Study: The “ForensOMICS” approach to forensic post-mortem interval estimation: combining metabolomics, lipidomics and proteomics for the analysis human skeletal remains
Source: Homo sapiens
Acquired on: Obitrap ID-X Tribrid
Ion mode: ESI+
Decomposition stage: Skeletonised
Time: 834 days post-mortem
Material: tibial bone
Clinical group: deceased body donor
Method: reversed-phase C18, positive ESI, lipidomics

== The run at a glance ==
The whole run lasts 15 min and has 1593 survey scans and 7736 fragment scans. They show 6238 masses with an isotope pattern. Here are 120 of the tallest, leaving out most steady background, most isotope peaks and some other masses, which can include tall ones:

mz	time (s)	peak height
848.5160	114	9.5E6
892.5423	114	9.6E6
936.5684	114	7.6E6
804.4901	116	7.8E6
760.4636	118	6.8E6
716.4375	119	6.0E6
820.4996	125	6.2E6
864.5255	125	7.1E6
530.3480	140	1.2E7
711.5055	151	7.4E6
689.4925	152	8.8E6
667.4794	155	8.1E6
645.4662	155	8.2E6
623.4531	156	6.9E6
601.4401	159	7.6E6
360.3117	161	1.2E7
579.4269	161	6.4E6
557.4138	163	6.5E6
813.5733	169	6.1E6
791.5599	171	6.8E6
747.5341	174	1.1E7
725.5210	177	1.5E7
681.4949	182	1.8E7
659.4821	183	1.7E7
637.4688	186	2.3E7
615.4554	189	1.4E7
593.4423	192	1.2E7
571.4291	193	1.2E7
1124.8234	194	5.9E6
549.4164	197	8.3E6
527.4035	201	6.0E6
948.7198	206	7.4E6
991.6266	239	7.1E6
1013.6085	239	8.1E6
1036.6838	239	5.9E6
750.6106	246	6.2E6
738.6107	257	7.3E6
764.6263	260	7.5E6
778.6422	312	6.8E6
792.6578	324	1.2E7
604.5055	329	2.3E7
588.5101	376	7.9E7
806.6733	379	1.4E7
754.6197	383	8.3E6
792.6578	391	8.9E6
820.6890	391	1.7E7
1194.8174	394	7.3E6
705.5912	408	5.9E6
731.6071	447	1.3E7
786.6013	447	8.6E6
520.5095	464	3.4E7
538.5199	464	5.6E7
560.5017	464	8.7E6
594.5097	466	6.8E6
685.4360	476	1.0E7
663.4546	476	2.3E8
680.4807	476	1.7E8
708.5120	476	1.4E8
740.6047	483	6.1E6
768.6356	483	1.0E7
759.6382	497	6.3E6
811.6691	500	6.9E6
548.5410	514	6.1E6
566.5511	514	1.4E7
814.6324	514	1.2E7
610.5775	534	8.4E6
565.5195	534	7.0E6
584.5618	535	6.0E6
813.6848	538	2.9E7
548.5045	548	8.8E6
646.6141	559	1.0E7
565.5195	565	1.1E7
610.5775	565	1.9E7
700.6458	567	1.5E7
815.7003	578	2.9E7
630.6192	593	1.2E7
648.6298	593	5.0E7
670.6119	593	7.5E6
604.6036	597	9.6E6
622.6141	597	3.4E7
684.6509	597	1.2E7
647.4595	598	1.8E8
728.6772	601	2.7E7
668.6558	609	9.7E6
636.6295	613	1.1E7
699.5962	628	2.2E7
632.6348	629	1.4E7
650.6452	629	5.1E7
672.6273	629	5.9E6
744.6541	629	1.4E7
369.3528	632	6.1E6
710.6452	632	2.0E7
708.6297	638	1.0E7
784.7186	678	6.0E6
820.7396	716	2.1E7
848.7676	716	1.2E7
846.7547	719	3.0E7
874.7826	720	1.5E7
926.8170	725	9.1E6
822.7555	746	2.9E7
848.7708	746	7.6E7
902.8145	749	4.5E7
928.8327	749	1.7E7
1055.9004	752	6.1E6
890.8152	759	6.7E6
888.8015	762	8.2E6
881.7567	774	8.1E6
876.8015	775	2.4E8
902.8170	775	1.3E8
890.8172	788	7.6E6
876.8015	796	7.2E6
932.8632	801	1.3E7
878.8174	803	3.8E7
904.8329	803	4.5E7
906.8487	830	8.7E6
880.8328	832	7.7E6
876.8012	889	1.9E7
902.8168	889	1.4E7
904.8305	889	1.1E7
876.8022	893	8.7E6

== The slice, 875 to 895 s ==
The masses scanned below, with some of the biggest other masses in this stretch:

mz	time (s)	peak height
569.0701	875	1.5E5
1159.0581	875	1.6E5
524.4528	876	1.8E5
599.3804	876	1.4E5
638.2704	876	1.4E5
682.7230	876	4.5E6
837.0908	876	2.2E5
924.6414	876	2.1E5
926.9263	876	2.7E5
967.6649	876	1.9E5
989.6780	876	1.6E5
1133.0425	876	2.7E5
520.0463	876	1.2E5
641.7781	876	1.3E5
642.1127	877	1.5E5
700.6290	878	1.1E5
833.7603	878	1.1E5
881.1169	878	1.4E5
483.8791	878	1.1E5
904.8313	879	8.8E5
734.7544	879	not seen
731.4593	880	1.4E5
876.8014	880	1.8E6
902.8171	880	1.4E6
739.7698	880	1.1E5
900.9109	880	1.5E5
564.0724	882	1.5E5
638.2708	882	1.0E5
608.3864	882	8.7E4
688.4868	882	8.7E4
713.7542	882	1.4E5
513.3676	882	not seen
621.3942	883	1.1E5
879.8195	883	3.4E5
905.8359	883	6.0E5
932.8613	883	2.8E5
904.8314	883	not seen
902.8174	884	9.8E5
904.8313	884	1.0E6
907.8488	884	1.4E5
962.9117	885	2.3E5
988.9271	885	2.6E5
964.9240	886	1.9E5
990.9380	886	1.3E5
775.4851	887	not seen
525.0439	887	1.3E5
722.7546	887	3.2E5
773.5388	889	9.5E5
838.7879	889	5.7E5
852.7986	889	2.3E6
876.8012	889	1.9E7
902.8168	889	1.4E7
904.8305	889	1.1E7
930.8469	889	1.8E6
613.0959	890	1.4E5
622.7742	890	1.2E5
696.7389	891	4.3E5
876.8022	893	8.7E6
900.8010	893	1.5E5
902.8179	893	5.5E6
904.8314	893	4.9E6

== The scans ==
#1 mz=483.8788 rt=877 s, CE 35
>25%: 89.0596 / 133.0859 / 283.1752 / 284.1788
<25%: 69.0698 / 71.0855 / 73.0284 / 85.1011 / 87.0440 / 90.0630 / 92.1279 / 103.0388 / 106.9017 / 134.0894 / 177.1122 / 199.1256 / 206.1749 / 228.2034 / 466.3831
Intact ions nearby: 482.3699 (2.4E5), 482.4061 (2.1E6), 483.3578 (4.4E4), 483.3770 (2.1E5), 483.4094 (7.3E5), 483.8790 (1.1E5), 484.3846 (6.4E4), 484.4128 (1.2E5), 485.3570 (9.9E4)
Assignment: By mass alone: 103.0388 C4H7O3+, 89.0596 C4H9O2+, 87.0440 C4H7O2+, 85.1011 C6H13+, 73.0284 C3H5O2+, 71.0855 C5H11+. Possible markers: 89.0596 (polyethylene glycol unit). The spectrum may be mixed.

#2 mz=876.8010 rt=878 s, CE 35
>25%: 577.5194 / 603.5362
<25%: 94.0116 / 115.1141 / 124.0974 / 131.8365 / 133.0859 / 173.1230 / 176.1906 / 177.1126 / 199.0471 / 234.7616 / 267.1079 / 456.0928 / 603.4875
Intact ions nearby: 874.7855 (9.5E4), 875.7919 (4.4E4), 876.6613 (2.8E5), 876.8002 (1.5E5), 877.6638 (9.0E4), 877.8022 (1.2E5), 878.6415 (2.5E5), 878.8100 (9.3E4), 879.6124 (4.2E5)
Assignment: Likely formula C55H102O6 ([M+NH4]+, ion C55H106NO6+). Estimated probability 0.92. Class: Glycerolipids.
Peak formulas, by exact mass:
577.5194 = C37H69O4+
603.5362 = C39H71O4+

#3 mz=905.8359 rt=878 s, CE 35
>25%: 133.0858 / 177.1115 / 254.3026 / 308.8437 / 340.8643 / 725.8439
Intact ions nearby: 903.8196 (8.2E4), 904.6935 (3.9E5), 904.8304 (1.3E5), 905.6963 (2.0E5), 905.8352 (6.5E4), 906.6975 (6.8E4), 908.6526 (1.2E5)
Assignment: Composition C57H110NO6+; not identified further. What was isolated is the M+1 isotope of that ion. The spectrum may be mixed.

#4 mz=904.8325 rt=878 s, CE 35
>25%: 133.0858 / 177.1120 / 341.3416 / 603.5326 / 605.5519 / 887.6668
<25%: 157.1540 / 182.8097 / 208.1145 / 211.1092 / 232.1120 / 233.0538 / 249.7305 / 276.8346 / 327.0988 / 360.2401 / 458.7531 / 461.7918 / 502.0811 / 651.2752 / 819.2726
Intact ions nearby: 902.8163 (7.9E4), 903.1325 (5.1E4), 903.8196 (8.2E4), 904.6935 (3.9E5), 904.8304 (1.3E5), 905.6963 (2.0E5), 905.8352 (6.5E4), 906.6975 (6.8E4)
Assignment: Likely formula C57H106O6 ([M+NH4]+, ion C57H110NO6+). The spectrum may be mixed.

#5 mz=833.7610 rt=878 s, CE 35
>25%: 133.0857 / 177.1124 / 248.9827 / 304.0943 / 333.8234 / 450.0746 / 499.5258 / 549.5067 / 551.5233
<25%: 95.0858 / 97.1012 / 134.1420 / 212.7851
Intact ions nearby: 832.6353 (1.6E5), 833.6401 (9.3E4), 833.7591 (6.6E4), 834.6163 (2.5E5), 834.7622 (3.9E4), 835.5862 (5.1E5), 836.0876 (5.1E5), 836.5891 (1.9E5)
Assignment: By mass alone: 97.1012 C7H13+, 95.0858 C7H11+. The spectrum may be mixed.

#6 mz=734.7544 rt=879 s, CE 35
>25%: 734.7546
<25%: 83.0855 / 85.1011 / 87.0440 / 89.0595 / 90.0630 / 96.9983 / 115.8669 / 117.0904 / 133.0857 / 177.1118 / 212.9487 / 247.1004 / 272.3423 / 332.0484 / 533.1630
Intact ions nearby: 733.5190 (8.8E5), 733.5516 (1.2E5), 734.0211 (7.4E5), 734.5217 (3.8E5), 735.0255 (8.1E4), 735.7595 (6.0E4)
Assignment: By mass alone: 89.0595 C4H9O2+, 87.0440 C4H7O2+, 85.1011 C6H13+, 83.0855 C6H11+. Possible markers: 89.0595 (polyethylene glycol unit).

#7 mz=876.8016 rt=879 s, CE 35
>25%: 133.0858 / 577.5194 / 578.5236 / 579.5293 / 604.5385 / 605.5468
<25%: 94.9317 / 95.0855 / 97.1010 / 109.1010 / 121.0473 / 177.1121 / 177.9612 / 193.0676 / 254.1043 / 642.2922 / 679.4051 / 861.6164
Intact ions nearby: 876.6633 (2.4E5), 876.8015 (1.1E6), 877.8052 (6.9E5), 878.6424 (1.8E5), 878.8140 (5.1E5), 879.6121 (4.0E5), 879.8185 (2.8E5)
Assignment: Composition C55H106NO6+; not identified further. A better scan would help confirm this.

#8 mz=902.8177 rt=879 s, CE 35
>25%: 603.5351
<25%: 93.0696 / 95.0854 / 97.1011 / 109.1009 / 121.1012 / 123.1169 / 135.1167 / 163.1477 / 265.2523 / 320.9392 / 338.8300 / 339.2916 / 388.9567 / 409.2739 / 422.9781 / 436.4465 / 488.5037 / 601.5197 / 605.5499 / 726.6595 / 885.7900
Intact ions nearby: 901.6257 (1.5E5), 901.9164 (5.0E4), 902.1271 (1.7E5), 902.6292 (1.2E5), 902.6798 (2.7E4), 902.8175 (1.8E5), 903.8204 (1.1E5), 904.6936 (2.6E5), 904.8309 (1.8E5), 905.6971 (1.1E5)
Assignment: triacylglycerol; TG 54:3; C57H104O6; [M+NH4]+. Sum composition; the individual chains are not resolved.
Peak formulas, by exact mass:
95.0854 = C7H11+
265.2523 = C18H33O+
601.5197 = C39H69O4+
603.5351 = C39H71O4+
605.5499 = C39H73O4+

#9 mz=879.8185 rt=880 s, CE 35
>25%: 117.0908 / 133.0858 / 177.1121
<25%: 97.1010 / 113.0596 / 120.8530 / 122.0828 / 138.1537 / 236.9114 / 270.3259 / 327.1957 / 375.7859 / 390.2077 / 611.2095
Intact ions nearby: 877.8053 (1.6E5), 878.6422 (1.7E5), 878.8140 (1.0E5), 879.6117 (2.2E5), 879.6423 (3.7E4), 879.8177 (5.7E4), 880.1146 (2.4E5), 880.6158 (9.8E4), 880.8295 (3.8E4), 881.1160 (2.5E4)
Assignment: Ion formula probably C55H108NO6+. The spectrum may be mixed.

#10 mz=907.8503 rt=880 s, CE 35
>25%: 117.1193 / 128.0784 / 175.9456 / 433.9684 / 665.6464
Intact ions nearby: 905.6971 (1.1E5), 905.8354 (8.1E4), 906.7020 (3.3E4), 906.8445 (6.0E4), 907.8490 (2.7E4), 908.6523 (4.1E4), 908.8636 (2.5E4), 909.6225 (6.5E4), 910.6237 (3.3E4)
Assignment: Ion formula probably C57H112NO6+. What was isolated is the M+1 isotope of that ion.

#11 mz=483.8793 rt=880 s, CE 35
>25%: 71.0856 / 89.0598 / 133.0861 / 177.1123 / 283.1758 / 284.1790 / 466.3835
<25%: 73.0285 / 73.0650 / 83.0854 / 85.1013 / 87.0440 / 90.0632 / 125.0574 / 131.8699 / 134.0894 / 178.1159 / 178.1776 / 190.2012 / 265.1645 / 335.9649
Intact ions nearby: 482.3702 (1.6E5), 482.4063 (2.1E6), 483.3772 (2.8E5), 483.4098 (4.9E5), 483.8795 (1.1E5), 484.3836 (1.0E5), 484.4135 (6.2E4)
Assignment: By mass alone: 89.0598 C4H9O2+, 87.0440 C4H7O2+, 85.1013 C6H13+, 83.0854 C6H11+, 73.0650 C4H9O+, 73.0285 C3H5O2+, 71.0856 C5H11+. Possible markers: 89.0598 (polyethylene glycol unit). The spectrum may be mixed.

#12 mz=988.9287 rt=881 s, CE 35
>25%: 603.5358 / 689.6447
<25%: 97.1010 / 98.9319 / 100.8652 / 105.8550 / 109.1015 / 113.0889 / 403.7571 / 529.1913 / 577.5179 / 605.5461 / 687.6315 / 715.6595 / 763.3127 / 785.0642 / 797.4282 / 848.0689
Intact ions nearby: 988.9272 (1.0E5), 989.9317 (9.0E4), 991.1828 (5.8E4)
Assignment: Level 3: TG 60:2 | C63H118O6 | [M+NH4]+.
Peak formulas, by exact mass:
97.1010 = C7H13+
109.1015 = C8H13+
577.5179 = C37H69O4+
603.5358 = C39H71O4+
689.6447 = C45H85O4+
715.6595 = C47H87O4+

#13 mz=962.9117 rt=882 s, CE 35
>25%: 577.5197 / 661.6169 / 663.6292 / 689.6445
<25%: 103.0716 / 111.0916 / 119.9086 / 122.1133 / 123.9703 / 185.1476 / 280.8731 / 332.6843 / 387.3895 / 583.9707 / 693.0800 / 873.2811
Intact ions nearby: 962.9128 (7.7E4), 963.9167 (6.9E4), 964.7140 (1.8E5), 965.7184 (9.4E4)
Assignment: [M+NH4]+ of TG 58:1, C61H116O6 (rule-based lipid annotation).
Peak formulas, by exact mass:
577.5197 = C37H69O4+
663.6292 = C43H83O4+
689.6445 = C45H85O4+

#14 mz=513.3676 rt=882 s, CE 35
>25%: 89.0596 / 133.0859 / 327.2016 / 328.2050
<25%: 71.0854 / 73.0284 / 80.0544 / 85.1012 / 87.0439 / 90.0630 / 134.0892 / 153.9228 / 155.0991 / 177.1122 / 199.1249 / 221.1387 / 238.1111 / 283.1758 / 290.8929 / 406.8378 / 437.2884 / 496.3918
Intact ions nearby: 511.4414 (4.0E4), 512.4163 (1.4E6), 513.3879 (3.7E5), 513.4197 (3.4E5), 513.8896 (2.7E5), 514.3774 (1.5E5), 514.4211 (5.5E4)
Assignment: By mass alone: 89.0596 C4H9O2+, 87.0439 C4H7O2+, 85.1012 C6H13+, 73.0284 C3H5O2+, 71.0854 C5H11+. Possible markers: 89.0596 (polyethylene glycol unit).

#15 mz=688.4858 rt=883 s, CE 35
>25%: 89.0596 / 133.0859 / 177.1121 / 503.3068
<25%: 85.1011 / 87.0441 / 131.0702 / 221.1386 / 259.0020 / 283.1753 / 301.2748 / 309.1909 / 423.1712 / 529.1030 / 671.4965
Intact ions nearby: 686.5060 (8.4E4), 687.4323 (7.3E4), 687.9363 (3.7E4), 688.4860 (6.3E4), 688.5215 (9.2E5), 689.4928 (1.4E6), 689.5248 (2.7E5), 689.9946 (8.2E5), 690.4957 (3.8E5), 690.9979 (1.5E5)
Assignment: By mass alone: 131.0702 C6H11O3+, 89.0596 C4H9O2+, 87.0441 C4H7O2+, 85.1011 C6H13+. Possible markers: 89.0596 (polyethylene glycol unit). The spectrum may be mixed.

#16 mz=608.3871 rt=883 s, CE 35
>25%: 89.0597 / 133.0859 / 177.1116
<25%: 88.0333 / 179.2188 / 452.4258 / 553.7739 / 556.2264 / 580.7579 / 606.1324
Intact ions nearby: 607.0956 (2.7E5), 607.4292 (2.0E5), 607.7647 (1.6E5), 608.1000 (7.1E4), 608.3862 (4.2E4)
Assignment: [M+NH4]+ of C26H54O14, probably HO-PEG13-OH, OCCOCCOCCOCCOCCOCCOCCOCCOCCOCCOCCOCCOCCO. Estimated probability 0.80. The spectrum may be mixed.
Structure candidates for C26H54O14 [M+NH4]+, most likely first:
HO-PEG13-OH, OCCOCCOCCOCCOCCOCCOCCOCCOCCOCCOCCOCCOCCO (0.80)
other (0.20)
Peak formulas, by exact mass:
89.0597 = C4H9O2+ from *CCOCCO
177.1116 = C8H17O4+ from *CCOCCOCCOCCO

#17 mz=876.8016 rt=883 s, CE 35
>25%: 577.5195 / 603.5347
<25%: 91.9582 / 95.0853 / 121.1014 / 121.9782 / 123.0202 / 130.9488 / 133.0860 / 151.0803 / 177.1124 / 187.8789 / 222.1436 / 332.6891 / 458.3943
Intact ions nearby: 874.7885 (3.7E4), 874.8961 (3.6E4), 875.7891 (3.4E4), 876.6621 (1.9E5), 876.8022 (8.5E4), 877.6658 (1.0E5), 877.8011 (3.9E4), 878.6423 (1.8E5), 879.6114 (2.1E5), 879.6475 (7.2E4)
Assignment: Likely formula C55H102O6 ([M+NH4]+, ion C55H106NO6+). Estimated probability 0.94. Class: Glycerolipids.
Peak formulas, by exact mass:
95.0853 = C7H11+
121.1014 = C9H13+
577.5195 = C37H69O4+
603.5347 = C39H71O4+

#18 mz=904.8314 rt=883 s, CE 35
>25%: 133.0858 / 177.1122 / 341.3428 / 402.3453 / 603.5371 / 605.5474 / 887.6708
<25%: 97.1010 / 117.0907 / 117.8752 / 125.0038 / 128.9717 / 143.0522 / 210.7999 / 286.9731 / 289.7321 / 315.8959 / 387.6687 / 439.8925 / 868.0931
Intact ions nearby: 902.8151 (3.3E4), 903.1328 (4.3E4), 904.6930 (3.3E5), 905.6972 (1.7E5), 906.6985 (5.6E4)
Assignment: [M+NH4]+ of TG 54:2, C57H106O6 (rule-based lipid annotation). Sum composition; the individual chains are not resolved.
Peak formulas, by exact mass:
97.1010 = C7H13+
117.0907 = C6H13O2+

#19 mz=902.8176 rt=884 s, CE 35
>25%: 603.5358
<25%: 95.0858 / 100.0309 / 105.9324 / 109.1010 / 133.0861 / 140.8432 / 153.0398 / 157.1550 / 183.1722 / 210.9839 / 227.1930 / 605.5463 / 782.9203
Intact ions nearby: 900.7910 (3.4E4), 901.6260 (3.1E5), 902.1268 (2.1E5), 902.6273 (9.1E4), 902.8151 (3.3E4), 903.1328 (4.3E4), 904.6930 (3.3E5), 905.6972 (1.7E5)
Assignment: Likely formula C57H104O6 ([M+NH4]+, ion C57H108NO6+). Estimated probability 0.94. Class: Glycerolipids.
Peak formulas, by exact mass:
95.0858 = C7H11+
109.1010 = C8H13+
153.0398 = C4H9O6+
603.5358 = C39H71O4+

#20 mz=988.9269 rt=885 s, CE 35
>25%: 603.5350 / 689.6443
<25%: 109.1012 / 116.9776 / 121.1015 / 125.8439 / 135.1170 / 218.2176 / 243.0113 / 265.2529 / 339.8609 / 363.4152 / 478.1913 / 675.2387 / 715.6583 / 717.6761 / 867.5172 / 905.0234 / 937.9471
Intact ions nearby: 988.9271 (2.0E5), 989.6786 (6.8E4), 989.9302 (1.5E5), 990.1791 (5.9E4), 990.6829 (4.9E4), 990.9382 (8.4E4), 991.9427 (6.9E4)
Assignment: [M+NH4]+ of TG 60:2, C63H118O6 (rule-based lipid annotation). Sum composition; the individual chains are not resolved.
Peak formulas, by exact mass:
109.1012 = C8H13+
121.1015 = C9H13+
265.2529 = C18H33O+
603.5350 = C39H71O4+
689.6443 = C45H85O4+
715.6583 = C47H87O4+
717.6761 = C47H89O4+

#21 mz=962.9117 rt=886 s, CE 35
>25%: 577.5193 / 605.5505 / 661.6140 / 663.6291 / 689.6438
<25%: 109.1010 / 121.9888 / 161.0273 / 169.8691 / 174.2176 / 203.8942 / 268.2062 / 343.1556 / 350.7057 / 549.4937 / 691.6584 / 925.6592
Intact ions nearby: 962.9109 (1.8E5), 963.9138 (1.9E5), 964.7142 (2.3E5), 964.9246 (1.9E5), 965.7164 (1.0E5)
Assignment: Lipid: TG 58:1 (C61H116O6, [M+NH4]+). Sum composition; the individual chains are not resolved.
Peak formulas, by exact mass:
109.1010 = C8H13+
268.2062 = C19H26N+
577.5193 = C37H69O4+
605.5505 = C39H73O4+
661.6140 = C43H81O4+
663.6291 = C43H83O4+
689.6438 = C45H85O4+
691.6584 = C45H87O4+

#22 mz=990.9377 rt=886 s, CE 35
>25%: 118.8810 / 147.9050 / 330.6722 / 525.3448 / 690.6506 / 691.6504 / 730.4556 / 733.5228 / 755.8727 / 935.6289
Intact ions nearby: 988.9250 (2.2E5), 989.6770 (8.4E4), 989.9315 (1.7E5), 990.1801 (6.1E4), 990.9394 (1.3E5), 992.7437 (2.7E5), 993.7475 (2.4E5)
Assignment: Ion formula probably C63H122NO6+. What was isolated is the M+2 isotope of that ion.

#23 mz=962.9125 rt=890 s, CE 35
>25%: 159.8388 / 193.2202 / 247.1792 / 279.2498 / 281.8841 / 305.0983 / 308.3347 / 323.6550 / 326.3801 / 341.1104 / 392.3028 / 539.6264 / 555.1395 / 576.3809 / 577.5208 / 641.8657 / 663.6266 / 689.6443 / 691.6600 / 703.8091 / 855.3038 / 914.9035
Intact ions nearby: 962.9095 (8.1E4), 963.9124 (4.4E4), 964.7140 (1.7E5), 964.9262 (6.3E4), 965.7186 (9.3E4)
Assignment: [M+NH4]+ of TG 58:1, C61H116O6 (rule-based lipid annotation).
Peak formulas, by exact mass:
577.5208 = C37H69O4+
663.6266 = C43H83O4+
689.6443 = C45H85O4+
691.6600 = C45H87O4+

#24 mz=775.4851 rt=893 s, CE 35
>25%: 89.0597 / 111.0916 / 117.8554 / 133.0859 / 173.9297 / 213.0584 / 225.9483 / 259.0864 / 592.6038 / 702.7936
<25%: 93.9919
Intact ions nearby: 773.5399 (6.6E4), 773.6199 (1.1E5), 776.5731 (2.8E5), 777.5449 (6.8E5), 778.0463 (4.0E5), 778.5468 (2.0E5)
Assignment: By mass alone: 111.0916 C6H11N2+, 89.0597 C4H9O2+. Possible markers: 89.0597 (polyethylene glycol unit).

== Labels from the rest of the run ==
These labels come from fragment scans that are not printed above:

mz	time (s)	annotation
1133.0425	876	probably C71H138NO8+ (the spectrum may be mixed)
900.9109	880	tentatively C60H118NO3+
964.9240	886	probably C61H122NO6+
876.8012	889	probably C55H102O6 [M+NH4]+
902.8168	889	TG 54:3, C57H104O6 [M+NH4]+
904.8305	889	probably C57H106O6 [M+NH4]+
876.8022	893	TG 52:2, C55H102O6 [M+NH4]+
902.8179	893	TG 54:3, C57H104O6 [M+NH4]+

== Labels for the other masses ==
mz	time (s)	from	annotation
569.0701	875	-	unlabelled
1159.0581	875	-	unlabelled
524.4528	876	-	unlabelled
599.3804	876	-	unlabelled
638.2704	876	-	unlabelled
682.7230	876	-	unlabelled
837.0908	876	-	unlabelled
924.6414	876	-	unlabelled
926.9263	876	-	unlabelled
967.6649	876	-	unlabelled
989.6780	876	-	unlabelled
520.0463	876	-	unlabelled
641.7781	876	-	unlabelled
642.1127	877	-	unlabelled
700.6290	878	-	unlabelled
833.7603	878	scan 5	unlabelled
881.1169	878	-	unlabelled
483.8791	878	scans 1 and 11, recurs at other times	unlabelled (perhaps background, or a peak's tail)
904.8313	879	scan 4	probably C57H106O6 [M+NH4]+ (the spectrum may be mixed)
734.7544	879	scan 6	unlabelled
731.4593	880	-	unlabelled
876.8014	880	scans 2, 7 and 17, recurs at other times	probably C55H102O6 [M+NH4]+ (perhaps background, or a peak's tail)
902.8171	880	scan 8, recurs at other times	TG 54:3, C57H104O6 [M+NH4]+ (perhaps background, or a peak's tail)
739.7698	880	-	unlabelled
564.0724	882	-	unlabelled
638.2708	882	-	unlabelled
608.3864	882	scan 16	likely HO-PEG13-OH, C26H54O14 [M+NH4]+ (the spectrum may be mixed), usually a lab contaminant
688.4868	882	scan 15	unlabelled
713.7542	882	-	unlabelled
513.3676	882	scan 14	unlabelled
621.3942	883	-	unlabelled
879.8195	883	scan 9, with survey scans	probably an isotope peak of 878.8141
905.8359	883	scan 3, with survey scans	probably an isotope peak of 904.8313
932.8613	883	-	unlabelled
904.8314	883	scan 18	TG 54:2, C57H106O6 [M+NH4]+ (not in the survey scan, so doubtful)
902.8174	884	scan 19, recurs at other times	probably C57H104O6 [M+NH4]+ (perhaps background, or a peak's tail)
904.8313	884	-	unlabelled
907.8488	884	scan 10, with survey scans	probably an isotope peak of 906.8436
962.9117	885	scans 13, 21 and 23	TG 58:1, C61H116O6 [M+NH4]+
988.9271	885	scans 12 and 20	TG 60:2, C63H118O6 [M+NH4]+
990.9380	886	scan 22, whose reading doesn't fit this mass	unlabelled
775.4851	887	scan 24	unlabelled
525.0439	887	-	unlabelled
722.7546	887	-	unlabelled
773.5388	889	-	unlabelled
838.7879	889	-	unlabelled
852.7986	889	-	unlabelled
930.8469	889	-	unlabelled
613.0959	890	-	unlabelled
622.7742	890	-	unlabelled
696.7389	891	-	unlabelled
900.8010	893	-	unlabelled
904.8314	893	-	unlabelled